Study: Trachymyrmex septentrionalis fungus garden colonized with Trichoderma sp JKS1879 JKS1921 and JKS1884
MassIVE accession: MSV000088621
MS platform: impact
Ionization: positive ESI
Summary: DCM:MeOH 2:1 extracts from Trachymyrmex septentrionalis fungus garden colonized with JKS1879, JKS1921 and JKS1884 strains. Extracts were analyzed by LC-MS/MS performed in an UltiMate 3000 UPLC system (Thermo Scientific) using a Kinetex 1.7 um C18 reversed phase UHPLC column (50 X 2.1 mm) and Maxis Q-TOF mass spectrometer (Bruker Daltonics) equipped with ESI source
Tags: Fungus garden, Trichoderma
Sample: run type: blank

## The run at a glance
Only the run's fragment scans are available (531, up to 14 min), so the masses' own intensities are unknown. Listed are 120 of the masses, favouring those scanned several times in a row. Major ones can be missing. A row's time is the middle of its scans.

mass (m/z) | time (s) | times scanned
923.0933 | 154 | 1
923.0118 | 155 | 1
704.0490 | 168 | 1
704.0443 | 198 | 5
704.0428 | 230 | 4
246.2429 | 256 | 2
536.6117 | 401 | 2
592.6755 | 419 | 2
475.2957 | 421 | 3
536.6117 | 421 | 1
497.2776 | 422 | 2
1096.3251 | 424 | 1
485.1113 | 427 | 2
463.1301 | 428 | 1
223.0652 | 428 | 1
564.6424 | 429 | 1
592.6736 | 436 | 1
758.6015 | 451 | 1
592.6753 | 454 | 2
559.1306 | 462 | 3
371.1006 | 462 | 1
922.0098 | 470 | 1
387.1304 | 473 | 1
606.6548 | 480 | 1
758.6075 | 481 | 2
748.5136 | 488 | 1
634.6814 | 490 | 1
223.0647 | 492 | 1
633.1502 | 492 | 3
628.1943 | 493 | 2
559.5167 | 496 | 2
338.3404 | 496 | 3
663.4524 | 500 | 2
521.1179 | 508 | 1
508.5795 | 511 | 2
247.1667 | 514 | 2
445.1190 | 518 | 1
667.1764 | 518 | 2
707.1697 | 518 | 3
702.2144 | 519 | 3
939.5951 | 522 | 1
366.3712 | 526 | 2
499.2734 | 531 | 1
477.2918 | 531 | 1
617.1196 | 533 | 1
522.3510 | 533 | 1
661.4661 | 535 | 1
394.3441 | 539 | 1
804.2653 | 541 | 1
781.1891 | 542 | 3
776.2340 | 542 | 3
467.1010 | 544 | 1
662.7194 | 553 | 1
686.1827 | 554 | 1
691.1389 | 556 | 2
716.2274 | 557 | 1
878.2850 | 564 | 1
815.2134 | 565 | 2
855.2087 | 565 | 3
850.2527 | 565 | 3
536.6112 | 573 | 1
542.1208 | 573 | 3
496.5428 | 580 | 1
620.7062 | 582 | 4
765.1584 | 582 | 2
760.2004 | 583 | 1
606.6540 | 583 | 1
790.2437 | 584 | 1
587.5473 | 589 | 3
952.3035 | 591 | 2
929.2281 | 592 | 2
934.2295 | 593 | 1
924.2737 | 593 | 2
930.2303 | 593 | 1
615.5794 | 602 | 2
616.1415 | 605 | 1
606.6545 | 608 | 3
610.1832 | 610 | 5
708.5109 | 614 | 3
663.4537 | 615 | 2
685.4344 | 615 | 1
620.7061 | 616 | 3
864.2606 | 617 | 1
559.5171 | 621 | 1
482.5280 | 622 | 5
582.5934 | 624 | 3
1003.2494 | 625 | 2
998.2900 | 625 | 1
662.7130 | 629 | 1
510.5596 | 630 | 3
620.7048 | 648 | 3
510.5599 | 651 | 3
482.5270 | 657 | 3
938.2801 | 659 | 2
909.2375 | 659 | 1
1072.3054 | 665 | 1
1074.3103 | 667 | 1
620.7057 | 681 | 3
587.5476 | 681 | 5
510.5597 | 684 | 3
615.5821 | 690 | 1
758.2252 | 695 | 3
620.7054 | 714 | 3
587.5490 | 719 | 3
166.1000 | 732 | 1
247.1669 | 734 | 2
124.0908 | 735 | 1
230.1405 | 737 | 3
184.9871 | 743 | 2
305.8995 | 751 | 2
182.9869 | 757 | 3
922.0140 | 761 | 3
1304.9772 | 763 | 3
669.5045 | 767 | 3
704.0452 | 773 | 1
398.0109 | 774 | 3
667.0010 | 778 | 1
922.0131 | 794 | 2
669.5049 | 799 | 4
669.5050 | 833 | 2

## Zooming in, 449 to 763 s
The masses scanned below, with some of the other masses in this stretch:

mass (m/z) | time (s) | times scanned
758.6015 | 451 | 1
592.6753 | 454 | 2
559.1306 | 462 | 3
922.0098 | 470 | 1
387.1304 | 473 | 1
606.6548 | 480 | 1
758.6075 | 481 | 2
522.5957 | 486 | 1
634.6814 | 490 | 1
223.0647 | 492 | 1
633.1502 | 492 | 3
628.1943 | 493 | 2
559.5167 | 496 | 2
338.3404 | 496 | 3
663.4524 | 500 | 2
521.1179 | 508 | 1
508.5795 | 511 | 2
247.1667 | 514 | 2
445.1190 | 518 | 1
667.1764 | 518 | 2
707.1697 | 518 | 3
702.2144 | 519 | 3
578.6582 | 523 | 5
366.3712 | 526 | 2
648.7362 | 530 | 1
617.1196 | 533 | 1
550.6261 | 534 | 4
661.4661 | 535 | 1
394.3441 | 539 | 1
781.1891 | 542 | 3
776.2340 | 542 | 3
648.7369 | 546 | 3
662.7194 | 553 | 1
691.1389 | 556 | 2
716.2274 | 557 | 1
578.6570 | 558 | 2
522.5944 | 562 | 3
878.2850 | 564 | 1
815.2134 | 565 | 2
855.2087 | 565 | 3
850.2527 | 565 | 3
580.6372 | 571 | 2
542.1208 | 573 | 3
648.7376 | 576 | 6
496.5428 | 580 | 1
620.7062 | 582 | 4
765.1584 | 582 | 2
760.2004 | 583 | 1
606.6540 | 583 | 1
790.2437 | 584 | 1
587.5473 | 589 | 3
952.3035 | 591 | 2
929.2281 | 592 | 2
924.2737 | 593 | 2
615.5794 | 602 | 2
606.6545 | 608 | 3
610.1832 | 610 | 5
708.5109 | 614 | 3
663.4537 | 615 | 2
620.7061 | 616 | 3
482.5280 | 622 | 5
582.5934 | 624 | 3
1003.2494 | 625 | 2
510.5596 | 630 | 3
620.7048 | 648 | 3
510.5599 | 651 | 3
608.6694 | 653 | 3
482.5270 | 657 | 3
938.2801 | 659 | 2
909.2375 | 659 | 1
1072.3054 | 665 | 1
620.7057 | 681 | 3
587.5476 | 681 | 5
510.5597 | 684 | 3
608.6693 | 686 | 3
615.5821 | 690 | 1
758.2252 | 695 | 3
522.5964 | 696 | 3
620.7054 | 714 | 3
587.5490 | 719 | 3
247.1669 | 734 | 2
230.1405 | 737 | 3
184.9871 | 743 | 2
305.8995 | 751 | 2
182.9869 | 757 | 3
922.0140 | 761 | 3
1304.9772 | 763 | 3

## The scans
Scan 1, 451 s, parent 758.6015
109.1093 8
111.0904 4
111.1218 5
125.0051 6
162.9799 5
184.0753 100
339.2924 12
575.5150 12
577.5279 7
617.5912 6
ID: Best ion formula, uncertain: C43H85NO7P+. (p = 0.85).
Fragment ions: 162.9799 C4H4O5P+ | 339.2924 C21H39O3+ | 617.5912 C41H77O3+ (C2H8NO4P lost)

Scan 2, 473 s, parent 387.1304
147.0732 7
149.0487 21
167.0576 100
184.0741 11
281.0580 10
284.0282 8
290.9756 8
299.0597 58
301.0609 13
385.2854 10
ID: Reads as siloxane background ion. (p = 0.95)

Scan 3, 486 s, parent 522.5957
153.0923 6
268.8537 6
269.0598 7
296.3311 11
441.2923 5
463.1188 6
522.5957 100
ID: Best ion formula, uncertain: C36H76N+.

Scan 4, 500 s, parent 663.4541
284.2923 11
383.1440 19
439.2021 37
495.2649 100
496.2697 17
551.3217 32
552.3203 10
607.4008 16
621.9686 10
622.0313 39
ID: Likely formula C42H63O4P ([M+H]+, ion C42H64O4P+).

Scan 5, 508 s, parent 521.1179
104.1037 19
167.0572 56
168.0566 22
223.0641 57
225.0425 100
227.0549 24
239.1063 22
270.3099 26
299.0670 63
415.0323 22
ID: Reads as siloxane background ion. A better scan would help confirm this. (p = 0.93)

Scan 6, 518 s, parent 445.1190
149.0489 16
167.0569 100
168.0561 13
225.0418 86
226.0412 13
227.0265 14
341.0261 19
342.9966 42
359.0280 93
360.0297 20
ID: Reads as siloxane background ion. (p = 0.95)

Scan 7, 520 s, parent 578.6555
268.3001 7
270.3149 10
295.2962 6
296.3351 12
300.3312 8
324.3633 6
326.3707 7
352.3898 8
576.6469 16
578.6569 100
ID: Formula candidates: C40H84N+, score 0.12.

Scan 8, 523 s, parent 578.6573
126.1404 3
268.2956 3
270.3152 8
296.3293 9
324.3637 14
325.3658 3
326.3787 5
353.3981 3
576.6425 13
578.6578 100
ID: Best ion formula, uncertain: C40H84N+.

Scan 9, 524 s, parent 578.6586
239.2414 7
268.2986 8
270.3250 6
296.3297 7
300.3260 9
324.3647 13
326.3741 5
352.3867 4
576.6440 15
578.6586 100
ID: Best ion formula, uncertain: C40H84N+.

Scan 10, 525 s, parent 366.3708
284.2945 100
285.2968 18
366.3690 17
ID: [M+H]+ of C24H47NO; a weak lead is N-cyclohexyloctadecanamide, CCCCCCCCCCCCCCCCCC(=O)NC1CCCCC1 or something close to it. (p = 0.66).
Fragment ions: 284.2945 C18H38NO+ (C6H10 lost)

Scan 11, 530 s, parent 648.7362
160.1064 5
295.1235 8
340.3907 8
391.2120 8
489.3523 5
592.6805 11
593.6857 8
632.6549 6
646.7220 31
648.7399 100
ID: Best ion formula, uncertain: C45H94N+.

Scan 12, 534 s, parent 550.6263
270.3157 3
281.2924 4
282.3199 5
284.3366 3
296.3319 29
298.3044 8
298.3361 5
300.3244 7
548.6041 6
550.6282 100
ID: Best ion formula, uncertain: C38H80N+.

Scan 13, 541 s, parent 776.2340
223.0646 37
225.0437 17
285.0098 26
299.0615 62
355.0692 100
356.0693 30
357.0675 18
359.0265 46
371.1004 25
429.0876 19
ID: Reads as siloxane background ion. (p = 0.95)

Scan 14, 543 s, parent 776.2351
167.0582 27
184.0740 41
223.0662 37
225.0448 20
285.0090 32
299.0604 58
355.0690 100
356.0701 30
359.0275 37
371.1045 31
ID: Reads as siloxane background ion. (p = 0.95)

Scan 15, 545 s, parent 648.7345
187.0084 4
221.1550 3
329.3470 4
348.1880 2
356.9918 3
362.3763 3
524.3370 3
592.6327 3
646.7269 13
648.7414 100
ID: Best ion formula, uncertain: C45H94N+. A better scan would help confirm this.

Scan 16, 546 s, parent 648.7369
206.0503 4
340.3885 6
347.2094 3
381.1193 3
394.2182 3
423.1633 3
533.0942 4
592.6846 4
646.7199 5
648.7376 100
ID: Best ion formula, uncertain: C45H94N+.

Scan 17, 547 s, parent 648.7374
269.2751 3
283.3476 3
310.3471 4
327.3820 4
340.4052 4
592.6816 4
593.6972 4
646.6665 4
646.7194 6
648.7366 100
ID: Best ion formula, uncertain: C45H94N+.

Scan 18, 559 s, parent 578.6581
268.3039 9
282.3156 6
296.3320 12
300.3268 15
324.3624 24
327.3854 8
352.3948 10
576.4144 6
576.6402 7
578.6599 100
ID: Best ion formula, uncertain: C40H84N+.

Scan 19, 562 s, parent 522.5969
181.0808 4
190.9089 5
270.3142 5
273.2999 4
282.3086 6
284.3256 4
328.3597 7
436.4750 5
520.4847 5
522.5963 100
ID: Best ion formula, uncertain: C36H76N+.

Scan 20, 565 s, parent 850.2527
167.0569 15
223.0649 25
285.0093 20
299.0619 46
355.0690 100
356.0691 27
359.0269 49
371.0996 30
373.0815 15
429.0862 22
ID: Reads as siloxane background ion. (p = 0.95)

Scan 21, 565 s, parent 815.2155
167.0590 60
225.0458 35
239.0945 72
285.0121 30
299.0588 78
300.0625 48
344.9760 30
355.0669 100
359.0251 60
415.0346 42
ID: Reads as siloxane background ion. (p = 0.95)

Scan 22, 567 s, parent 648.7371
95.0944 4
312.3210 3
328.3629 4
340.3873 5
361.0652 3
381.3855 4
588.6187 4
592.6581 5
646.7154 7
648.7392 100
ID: Best ion formula, uncertain: C45H94N+. A better scan would help confirm this.

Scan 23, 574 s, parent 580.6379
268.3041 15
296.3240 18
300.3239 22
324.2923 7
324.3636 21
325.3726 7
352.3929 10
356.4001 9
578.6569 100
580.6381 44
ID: Best ion formula, uncertain: C39H82NO+. A better scan would help confirm this.

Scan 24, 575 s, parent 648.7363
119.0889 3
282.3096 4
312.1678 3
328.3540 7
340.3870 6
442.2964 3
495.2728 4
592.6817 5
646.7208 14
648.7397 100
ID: Best ion formula, uncertain: C45H94N+.

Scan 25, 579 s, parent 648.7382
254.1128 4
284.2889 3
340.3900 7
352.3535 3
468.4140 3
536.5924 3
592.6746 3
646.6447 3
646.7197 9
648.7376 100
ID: Best ion formula, uncertain: C45H94N+. A better scan would help confirm this.

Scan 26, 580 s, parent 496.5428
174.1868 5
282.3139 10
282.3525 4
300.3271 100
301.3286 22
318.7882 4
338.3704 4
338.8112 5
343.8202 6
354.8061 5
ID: Best ion formula, uncertain: C33H70NO+. A better scan would help confirm this. (p = 0.79).
Fragment ions: 174.1868 C10H24NO+ | 300.3271 C19H42NO+ (C14H28 lost)

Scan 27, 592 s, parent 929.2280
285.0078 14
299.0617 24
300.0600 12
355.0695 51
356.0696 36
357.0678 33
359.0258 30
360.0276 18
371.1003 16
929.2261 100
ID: Reads as siloxane background ion. (p = 0.95)

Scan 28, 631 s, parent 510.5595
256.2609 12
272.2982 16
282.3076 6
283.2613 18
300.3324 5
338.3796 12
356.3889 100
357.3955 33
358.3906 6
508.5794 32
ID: Best ion formula, uncertain: C34H72NO+. A better scan would help confirm this. (p = 0.71).
Fragment ions: 272.2982 C17H38NO+ | 338.3796 C23H48N+ (C11H24O lost) | 356.3889 C23H50NO+ (C11H22 lost)

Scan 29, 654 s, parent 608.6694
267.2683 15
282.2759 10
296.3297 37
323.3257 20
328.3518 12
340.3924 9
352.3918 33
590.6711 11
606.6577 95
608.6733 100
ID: Best ion formula, uncertain: C41H86NO+.

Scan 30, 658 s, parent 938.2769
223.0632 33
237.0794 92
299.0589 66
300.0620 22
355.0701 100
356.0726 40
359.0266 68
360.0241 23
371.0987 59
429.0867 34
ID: Reads as siloxane background ion. (p = 0.95)

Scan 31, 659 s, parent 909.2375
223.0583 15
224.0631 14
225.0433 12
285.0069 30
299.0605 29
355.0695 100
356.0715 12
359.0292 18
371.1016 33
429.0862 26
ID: Reads as siloxane background ion. (p = 0.95)

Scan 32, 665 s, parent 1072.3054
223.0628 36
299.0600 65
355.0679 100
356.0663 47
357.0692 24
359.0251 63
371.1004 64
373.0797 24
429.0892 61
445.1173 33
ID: Reads as siloxane background ion. (p = 0.95)

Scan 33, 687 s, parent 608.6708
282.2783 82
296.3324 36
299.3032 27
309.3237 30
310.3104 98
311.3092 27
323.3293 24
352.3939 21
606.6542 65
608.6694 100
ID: Composition C41H86NO+; not identified further.

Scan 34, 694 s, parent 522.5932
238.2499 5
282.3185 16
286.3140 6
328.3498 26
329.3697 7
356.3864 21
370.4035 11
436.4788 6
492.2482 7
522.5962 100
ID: Best ion formula, uncertain: C36H76N+. A better scan would help confirm this.

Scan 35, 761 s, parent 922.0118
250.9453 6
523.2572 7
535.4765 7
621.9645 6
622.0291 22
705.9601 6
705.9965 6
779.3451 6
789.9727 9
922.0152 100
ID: Losses from the precursor: C5H8O4 to 789.9727.

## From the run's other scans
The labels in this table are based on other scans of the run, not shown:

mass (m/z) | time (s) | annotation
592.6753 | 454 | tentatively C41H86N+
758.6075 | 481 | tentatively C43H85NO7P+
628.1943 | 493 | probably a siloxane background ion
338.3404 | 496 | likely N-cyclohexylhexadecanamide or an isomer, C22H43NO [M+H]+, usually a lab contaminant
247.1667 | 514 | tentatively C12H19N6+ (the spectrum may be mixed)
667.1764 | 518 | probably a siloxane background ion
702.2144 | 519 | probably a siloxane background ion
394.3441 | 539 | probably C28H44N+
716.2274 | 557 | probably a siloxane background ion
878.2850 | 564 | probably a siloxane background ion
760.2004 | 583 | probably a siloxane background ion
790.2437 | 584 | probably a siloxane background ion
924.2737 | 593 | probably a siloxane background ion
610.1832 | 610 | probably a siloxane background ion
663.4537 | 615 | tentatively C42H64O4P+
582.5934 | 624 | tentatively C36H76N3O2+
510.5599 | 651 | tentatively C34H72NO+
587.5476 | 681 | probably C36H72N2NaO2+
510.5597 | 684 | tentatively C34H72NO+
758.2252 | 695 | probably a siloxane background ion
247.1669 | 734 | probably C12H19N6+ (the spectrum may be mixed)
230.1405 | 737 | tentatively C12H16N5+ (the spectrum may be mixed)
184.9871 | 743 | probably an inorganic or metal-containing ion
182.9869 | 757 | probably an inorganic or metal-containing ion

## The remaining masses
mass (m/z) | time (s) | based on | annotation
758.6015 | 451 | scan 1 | tentatively C43H85NO7P+
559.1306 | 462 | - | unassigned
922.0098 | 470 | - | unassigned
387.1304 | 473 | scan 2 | probably a siloxane background ion
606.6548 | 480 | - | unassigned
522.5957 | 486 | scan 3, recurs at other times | tentatively C36H76N+ (perhaps background, or a peak's tail)
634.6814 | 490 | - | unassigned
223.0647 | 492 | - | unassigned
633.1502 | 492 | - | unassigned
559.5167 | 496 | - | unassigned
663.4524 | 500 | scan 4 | probably C42H63O4P [M+H]+
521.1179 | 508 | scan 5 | probably a siloxane background ion
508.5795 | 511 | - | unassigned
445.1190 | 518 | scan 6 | probably a siloxane background ion
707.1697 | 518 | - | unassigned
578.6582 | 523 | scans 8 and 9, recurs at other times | tentatively C40H84N+ (perhaps background, or a peak's tail)
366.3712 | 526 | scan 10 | tentatively N-cyclohexyloctadecanamide or an isomer, C24H47NO [M+H]+, usually a lab contaminant
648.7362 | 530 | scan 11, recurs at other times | tentatively C45H94N+ (perhaps background, or a peak's tail)
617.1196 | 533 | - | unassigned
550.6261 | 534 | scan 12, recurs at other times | tentatively C38H80N+ (perhaps background, or a peak's tail)
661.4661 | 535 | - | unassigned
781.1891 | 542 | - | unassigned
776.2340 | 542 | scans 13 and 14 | probably a siloxane background ion
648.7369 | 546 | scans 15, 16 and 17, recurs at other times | tentatively C45H94N+ (perhaps background, or a peak's tail)
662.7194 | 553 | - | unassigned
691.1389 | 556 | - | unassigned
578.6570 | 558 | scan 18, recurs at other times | tentatively C40H84N+ (perhaps background, or a peak's tail)
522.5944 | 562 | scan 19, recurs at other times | tentatively C36H76N+ (perhaps background, or a peak's tail)
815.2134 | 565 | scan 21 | probably a siloxane background ion
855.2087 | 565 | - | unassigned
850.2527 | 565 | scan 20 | probably a siloxane background ion
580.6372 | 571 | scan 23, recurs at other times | tentatively C39H82NO+ (perhaps background, or a peak's tail)
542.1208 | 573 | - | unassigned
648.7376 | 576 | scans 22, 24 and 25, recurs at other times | tentatively C45H94N+ (perhaps background, or a peak's tail)
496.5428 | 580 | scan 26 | tentatively C33H70NO+
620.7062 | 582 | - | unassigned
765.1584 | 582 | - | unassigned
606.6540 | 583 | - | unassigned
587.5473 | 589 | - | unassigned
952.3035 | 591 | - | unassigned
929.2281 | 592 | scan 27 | probably a siloxane background ion
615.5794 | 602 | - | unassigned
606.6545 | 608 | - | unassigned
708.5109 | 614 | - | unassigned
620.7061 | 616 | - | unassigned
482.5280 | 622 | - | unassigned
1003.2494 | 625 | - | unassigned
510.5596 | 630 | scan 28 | tentatively C34H72NO+
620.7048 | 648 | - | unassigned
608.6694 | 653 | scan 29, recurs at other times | tentatively C41H86NO+ (perhaps background, or a peak's tail)
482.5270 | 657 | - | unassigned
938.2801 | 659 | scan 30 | probably a siloxane background ion
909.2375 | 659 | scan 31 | probably a siloxane background ion
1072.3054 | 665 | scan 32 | probably a siloxane background ion
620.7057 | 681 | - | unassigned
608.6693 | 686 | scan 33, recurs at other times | probably C41H86NO+ (perhaps background, or a peak's tail)
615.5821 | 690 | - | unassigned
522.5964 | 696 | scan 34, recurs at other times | tentatively C36H76N+ (perhaps background, or a peak's tail)
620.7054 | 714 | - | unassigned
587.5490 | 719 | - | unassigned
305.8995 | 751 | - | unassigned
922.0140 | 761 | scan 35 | unassigned
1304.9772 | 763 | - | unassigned